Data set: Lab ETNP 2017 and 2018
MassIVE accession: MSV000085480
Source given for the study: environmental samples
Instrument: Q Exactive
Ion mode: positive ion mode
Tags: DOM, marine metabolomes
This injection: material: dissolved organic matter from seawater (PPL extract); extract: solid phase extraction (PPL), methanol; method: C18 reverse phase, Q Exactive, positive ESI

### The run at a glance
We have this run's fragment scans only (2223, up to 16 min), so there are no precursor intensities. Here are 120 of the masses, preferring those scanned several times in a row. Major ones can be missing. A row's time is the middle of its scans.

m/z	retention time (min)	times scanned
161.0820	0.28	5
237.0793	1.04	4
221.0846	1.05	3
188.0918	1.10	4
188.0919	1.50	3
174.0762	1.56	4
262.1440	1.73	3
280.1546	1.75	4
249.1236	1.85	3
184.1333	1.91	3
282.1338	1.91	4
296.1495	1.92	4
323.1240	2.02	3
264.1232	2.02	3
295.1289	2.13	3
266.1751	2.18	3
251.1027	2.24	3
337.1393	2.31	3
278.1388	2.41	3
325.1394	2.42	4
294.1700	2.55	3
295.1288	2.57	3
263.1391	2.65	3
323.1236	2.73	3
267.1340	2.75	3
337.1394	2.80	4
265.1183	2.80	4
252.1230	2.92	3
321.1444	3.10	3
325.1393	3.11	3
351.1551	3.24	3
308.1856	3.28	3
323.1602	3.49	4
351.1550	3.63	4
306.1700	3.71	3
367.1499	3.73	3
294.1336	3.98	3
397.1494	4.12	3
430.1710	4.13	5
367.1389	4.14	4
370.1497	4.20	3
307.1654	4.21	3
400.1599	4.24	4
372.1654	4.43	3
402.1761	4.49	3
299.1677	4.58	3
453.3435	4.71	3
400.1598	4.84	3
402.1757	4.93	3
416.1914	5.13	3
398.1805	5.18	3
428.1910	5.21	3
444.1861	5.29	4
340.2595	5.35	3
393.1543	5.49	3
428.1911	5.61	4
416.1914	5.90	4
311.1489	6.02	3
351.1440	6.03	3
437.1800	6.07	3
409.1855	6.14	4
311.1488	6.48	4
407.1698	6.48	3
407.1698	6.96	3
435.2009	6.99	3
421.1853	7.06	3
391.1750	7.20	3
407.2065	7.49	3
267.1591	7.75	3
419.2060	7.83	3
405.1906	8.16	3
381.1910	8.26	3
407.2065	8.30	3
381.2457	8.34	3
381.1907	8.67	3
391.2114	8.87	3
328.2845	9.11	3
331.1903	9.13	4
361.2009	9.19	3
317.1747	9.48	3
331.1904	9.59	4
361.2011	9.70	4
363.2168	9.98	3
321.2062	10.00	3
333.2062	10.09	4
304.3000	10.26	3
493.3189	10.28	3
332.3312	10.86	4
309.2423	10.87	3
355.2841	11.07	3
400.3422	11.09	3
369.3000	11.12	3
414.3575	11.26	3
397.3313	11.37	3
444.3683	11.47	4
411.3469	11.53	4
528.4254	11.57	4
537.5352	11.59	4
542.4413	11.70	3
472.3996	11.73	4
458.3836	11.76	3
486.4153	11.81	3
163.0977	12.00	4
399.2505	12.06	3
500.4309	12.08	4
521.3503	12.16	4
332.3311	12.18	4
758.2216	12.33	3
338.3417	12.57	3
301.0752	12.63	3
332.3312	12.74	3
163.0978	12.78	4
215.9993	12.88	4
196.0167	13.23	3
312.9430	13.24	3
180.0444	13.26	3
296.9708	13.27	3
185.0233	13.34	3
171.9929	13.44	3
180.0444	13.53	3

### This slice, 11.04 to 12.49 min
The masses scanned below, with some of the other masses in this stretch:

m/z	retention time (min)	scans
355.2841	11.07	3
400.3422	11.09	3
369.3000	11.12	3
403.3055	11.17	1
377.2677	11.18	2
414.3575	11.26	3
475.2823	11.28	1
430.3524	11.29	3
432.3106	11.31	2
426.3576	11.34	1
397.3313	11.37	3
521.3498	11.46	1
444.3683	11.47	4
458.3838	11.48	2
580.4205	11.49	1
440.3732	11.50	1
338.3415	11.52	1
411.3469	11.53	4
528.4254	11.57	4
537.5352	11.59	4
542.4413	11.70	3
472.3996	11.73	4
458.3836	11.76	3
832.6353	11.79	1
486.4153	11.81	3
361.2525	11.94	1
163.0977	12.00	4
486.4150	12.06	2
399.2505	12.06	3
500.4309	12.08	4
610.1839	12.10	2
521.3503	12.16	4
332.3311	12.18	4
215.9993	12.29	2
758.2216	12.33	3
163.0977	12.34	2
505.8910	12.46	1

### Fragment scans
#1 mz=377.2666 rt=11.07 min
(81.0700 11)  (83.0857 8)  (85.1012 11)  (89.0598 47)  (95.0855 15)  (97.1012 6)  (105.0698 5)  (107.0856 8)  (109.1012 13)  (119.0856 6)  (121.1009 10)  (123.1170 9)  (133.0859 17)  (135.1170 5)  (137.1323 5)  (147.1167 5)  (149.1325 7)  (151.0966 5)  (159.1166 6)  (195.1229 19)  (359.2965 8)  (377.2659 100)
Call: A weak lead: FA 20:2;O2 methyl ester, C21H38O4, [M+Na]+. Another ion of the same compound would help confirm this.
Peak assignments: 377.2659 = precursor; 159.1166 = C12H15+; 151.0966 = C6H15O4+; 149.1325 = C11H17+; 147.1167 = C11H15+; 137.1323 = C10H17+; 135.1170 = C10H15+; 123.1170 = C9H15+; 121.1009 = C9H13+; 119.0856 = C9H11+; 109.1012 = C8H13+; 107.0856 = C8H11+; 105.0698 = C8H9+; 97.1012 = C7H13+; 95.0855 = C7H11+; 85.1012 = C6H13+; 83.0857 = C6H11+; 81.0700 = C6H9+

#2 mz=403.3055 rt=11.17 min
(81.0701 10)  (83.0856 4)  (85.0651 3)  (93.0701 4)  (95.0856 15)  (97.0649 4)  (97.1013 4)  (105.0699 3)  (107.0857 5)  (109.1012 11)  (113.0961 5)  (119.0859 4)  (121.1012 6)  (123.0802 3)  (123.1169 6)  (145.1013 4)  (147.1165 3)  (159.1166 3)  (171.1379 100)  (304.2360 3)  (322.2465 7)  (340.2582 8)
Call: [M+H]+ of C22H42O6; a weak lead is Triethylene glycol bis(2-ethylhexanoate), CCCCC(CC)C(=O)OCCOCCOCCOC(=O)C(CC)CCCC or something close to it.
Peak assignments: 171.1379 = C10H19O2+; 123.1169 = C9H15+; 121.1012 = C9H13+; 119.0859 = C9H11+; 113.0961 = C7H13O+; 109.1012 = C8H13+; 107.0857 = C8H11+; 95.0856 = C7H11+; 83.0856 = C6H11+; 81.0701 = C6H9+
Possible structures for C22H42O6 [M+H]+ (probability): Triethylene glycol bis(2-ethylhexanoate), CCCCC(CC)C(=O)OCCOCCOCCOC(=O)C(CC)CCCC (40%); 2-[2-(2-octanoyloxyethoxy)ethoxy]ethyl octanoate, CCCCCCCC(=O)OCCOCCOCCOC(=O)CCCCCCC (3%); something else (57%)

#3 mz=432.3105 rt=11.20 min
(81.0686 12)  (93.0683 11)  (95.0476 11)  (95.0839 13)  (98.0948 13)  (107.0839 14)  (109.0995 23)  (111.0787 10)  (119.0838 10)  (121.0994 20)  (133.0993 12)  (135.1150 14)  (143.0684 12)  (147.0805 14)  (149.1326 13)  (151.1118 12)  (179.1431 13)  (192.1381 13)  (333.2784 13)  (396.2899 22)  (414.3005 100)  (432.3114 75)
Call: Ion formula C26H42NO4+; adduct and structure open. This scan alone may not settle the call.
Peak assignments: 432.3114 = precursor; 414.3005 = C26H40NO3+ (loss of H2O); 396.2899 = C26H38NO2+ (loss of 2 H2O); 333.2784 = C22H37O2+ (loss of C4H5NO2); 192.1381 = C12H18NO+; 179.1431 = C12H19O+; 151.1118 = C10H15O+; 149.1326 = C11H17+; 147.0805 = C10H11O+

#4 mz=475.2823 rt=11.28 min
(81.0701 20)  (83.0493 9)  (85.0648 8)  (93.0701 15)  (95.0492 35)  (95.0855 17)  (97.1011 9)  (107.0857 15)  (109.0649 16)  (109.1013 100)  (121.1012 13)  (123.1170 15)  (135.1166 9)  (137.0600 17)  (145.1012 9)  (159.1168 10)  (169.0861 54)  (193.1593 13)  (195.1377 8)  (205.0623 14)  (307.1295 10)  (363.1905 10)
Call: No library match. Candidate ion formulas, none certain: C24H44O7P+, score 0.87; C29H40NaO4+, score 0.08. Top candidate: [M+H]+ of C24H43O7P. Assuming C24H44O7P+: assigned product ions: 205.0623 C8H14O4P+, 195.1377 C12H19O2+, 193.1593 C13H21O+, 169.0861 C9H13O3+, 159.1168 C12H15+, 145.1012 C11H13+, 137.0600 C8H9O2+, 135.1166 C10H15+, 123.1170 C9H15+, 121.1012 C9H13+, 109.1013 C8H13+, 109.0649 C7H9O+, 107.0857 C8H11+, 97.1011 C7H13+, 95.0855 C7H11+, 95.0492 C6H7O+, 93.0701 C7H9+, 85.0648 C5H9O+, 83.0493 C5H7O+, 81.0701 C6H9+.

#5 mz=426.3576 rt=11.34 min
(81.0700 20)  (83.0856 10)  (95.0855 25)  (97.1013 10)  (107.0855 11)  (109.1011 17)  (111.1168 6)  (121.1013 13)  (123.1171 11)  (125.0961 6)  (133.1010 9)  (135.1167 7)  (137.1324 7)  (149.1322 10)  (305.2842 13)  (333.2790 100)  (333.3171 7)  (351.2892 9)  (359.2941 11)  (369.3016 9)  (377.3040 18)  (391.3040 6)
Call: Ion C25H48NO4+, likely [M+NH4]+ of C25H44O4; structure open.
Peak assignments: 377.3040 = C24H41O3+; 359.2941 = C24H39O2+; 351.2892 = C22H39O3+ (loss of C3H9NO); 333.2790 = C22H37O2+; 305.2842 = C21H37O+; 149.1322 = C11H17+; 137.1324 = C10H17+; 135.1167 = C10H15+; 133.1010 = C10H13+; 125.0961 = C8H13O+; 123.1171 = C9H15+; 121.1013 = C9H13+; 111.1168 = C8H15+; 109.1011 = C8H13+; 107.0855 = C8H11+; 97.1013 = C7H13+; 95.0855 = C7H11+; 83.0856 = C6H11+; 81.0700 = C6H9+

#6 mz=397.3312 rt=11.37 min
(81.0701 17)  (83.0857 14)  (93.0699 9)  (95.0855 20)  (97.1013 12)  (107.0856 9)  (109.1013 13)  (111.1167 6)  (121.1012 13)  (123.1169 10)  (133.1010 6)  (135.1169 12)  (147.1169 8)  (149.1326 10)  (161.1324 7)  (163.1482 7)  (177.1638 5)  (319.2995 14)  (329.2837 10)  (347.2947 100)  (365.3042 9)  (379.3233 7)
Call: Ion C24H45O4+, likely [M+H]+ of C24H44O4; structure open. Likely class: Fatty Acyls.
Peak assignments: 365.3042 = C23H41O3+ (loss of CH4O); 347.2947 = C23H39O2+; 329.2837 = C23H37O+; 319.2995 = C22H39O+ (loss of C2H6O3); 177.1638 = C13H21+; 163.1482 = C12H19+; 161.1324 = C12H17+; 149.1326 = C11H17+; 147.1169 = C11H15+; 135.1169 = C10H15+; 133.1010 = C10H13+; 123.1169 = C9H15+; 121.1012 = C9H13+; 111.1167 = C8H15+; 109.1013 = C8H13+; 107.0856 = C8H11+; 97.1013 = C7H13+; 95.0855 = C7H11+; 93.0699 = C7H9+; 83.0857 = C6H11+; 81.0701 = C6H9+

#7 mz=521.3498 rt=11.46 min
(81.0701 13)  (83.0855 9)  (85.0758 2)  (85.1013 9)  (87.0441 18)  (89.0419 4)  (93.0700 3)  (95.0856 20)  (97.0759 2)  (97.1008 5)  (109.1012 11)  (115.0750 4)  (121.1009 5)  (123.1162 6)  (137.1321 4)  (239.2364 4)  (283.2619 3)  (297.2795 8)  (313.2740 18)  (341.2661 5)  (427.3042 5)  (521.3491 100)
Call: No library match. Formula: undetermined. Fragments with one fitting formula: 137.1321 C10H17+, 121.1009 C9H13+, 115.0750 C6H11O2+, 109.1012 C8H13+, 97.1008 C7H13+, 97.0759 C5H9N2+, 95.0856 C7H11+, 93.0700 C7H9+, 87.0441 C4H7O2+, 85.1013 C6H13+, 85.0758 C4H9N2+, 83.0855 C6H11+, 81.0701 C6H9+.

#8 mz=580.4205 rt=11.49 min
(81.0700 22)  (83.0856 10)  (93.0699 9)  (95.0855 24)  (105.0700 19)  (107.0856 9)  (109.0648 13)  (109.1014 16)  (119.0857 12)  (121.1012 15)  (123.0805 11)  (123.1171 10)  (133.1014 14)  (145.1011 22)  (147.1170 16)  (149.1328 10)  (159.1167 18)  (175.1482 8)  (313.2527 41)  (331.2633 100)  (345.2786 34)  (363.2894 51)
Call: Ion C33H58NO7+, likely [M+NH4]+ of C33H54O7; structure open.
Peak assignments: 363.2894 = C23H39O3+; 345.2786 = C23H37O2+; 331.2633 = C22H35O2+; 313.2527 = C22H33O+; 175.1482 = C13H19+; 159.1167 = C12H15+; 149.1328 = C11H17+; 147.1170 = C11H15+; 145.1011 = C11H13+; 133.1014 = C10H13+; 123.1171 = C9H15+; 123.0805 = C8H11O+; 121.1012 = C9H13+; 119.0857 = C9H11+; 109.1014 = C8H13+; 109.0648 = C7H9O+; 107.0856 = C8H11+; 105.0700 = C8H9+; 95.0855 = C7H11+; 93.0699 = C7H9+; 83.0856 = C6H11+; 81.0700 = C6H9+

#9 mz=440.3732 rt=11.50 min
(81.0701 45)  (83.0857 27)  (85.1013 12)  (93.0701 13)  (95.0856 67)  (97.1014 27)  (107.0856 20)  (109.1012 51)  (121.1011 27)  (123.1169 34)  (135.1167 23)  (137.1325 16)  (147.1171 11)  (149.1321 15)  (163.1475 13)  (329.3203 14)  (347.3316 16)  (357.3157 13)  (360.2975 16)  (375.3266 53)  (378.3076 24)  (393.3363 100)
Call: Ion formula probably C26H50NO4+.
Peak assignments: 393.3363 = C25H45O3+ (loss of CH5NO); 375.3266 = C25H43O2+; 357.3157 = C25H41O+; 347.3316 = C24H43O+ (loss of C2H7NO3); 329.3203 = C24H41+; 163.1475 = C12H19+; 149.1321 = C11H17+; 147.1171 = C11H15+; 137.1325 = C10H17+; 135.1167 = C10H15+; 123.1169 = C9H15+; 121.1011 = C9H13+; 109.1012 = C8H13+; 107.0856 = C8H11+; 97.1014 = C7H13+; 95.0856 = C7H11+; 93.0701 = C7H9+; 85.1013 = C6H13+; 83.0857 = C6H11+; 81.0701 = C6H9+

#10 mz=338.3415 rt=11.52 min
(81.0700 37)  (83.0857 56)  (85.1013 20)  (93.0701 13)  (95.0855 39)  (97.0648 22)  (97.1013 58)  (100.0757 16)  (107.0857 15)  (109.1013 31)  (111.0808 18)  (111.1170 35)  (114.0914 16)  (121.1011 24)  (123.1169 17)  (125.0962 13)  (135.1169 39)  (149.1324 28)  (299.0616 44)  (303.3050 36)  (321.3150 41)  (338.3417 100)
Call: Ion C22H44NO+, likely [M+H]+ of C22H43NO; structure open. Likely class: Fatty Acyls.
Peak assignments: 338.3417 = precursor; 321.3150 = C22H41O+ (loss of NH3); 303.3050 = C22H39+ (loss of H2O + NH3); 149.1324 = C11H17+; 135.1169 = C10H15+; 125.0962 = C8H13O+; 123.1169 = C9H15+; 121.1011 = C9H13+; 114.0914 = C6H12NO+; 111.1170 = C8H15+; 111.0808 = C7H11O+; 109.1013 = C8H13+; 107.0857 = C8H11+; 100.0757 = C5H10NO+; 97.1013 = C7H13+; 97.0648 = C6H9O+; 95.0855 = C7H11+; 93.0701 = C7H9+; 85.1013 = C6H13+; 83.0857 = C6H11+; 81.0700 = C6H9+

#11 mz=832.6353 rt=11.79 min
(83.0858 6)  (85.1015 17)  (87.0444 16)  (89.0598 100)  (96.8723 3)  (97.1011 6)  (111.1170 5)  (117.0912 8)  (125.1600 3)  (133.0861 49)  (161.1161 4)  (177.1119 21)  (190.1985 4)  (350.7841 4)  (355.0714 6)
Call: [M+NH4]+ of C42H86O14; a weak lead is CCCCCCCCCCCCCCCCOCCOCCOCCOCCOCCOCCOCCOCCOCCOCCOCCOCCOCCO or something close to it. Likely class: Organooxygen compounds.
Peak assignments: 177.1119 = C8H17O4+; 133.0861 = C6H13O3+; 117.0912 = C6H13O2+; 111.1170 = C8H15+; 97.1011 = C7H13+; 89.0598 = C4H9O2+; 87.0444 = C4H7O2+; 85.1015 = C6H13+; 83.0858 = C6H11+

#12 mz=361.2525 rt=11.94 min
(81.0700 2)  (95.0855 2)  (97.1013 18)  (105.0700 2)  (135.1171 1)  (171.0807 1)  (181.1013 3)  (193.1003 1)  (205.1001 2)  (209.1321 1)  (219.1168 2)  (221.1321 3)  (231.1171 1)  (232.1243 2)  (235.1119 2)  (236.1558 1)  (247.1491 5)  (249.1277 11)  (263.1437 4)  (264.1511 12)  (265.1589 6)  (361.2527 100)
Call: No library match. Candidate ion formulas, none certain: C26H33O+, score 0.83. Assuming C26H33O+: assigned ions: 265.1589 C19H21O+, 263.1437 C19H19O+, 249.1277 C18H17O+, 247.1491 C19H19+, 235.1119 C17H15O+, 231.1171 C18H15+, 221.1321 C17H17+, 219.1168 C17H15+, 209.1321 C16H17+, 193.1003 C15H13+, 181.1013 C14H13+, 171.0807 C12H11O+, 135.1171 C10H15+, 105.0700 C8H9+, 97.1013 C7H13+, 95.0855 C7H11+, 81.0700 C6H9+.

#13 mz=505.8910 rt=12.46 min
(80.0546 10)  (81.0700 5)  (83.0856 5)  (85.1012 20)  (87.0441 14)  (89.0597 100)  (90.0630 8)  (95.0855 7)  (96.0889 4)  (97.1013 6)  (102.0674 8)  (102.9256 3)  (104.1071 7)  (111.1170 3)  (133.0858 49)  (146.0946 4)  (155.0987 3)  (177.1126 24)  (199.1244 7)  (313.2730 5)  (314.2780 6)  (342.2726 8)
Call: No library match. Formula: undetermined. Fragments with one fitting formula: 133.0858 C6H13O3+, 104.1071 C5H14NO+, 97.1013 C7H13+, 95.0855 C7H11+, 89.0597 C4H9O2+, 87.0441 C4H7O2+, 85.1012 C6H13+. Commonly read as 133.0858 (polyethylene glycol unit), 89.0597 (polyethylene glycol unit), though other structures fit.

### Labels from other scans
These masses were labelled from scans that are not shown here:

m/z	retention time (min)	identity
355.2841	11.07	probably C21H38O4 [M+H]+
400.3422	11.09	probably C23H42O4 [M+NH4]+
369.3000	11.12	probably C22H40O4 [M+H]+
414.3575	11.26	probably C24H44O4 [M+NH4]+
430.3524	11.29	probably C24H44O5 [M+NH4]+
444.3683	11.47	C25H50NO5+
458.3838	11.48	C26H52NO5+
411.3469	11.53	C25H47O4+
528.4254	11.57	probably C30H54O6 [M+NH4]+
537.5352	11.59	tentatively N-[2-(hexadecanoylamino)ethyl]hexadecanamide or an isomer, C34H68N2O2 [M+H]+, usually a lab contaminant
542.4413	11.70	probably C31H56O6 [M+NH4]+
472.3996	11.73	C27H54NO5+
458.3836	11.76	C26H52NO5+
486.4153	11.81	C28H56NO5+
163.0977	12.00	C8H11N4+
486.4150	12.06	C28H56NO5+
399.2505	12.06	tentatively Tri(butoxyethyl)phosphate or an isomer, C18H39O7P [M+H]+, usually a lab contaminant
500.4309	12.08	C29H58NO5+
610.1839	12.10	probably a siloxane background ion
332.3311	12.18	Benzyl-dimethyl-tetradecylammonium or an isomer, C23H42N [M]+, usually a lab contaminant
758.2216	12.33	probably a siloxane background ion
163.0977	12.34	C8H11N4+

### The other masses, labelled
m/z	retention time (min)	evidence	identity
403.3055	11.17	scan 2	tentatively Triethylene glycol bis(2-ethylhexanoate) or an isomer, C22H42O6 [M+H]+, usually a lab contaminant
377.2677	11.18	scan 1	tentatively FA 20:2;O2 methyl ester, C21H38O4 [M+Na]+
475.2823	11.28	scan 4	unknown
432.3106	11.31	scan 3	probably C26H42NO4+
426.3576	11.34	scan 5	probably C25H44O4 [M+NH4]+
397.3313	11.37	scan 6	probably C24H44O4 [M+H]+
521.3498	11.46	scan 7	unknown
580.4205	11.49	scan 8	probably C33H54O7 [M+NH4]+
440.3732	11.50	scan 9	tentatively C26H50NO4+
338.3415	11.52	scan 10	probably C22H43NO [M+H]+
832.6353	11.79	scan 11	tentatively CCCCCCCCCCCCCCCCOCCOCCOCCOCCOCCOCCOCCOCCOCCOCCOCCOCCOCCO or an isomer, C42H86O14 [M+NH4]+, usually a lab contaminant
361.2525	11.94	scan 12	unknown
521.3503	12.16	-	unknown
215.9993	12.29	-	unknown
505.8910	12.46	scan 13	unknown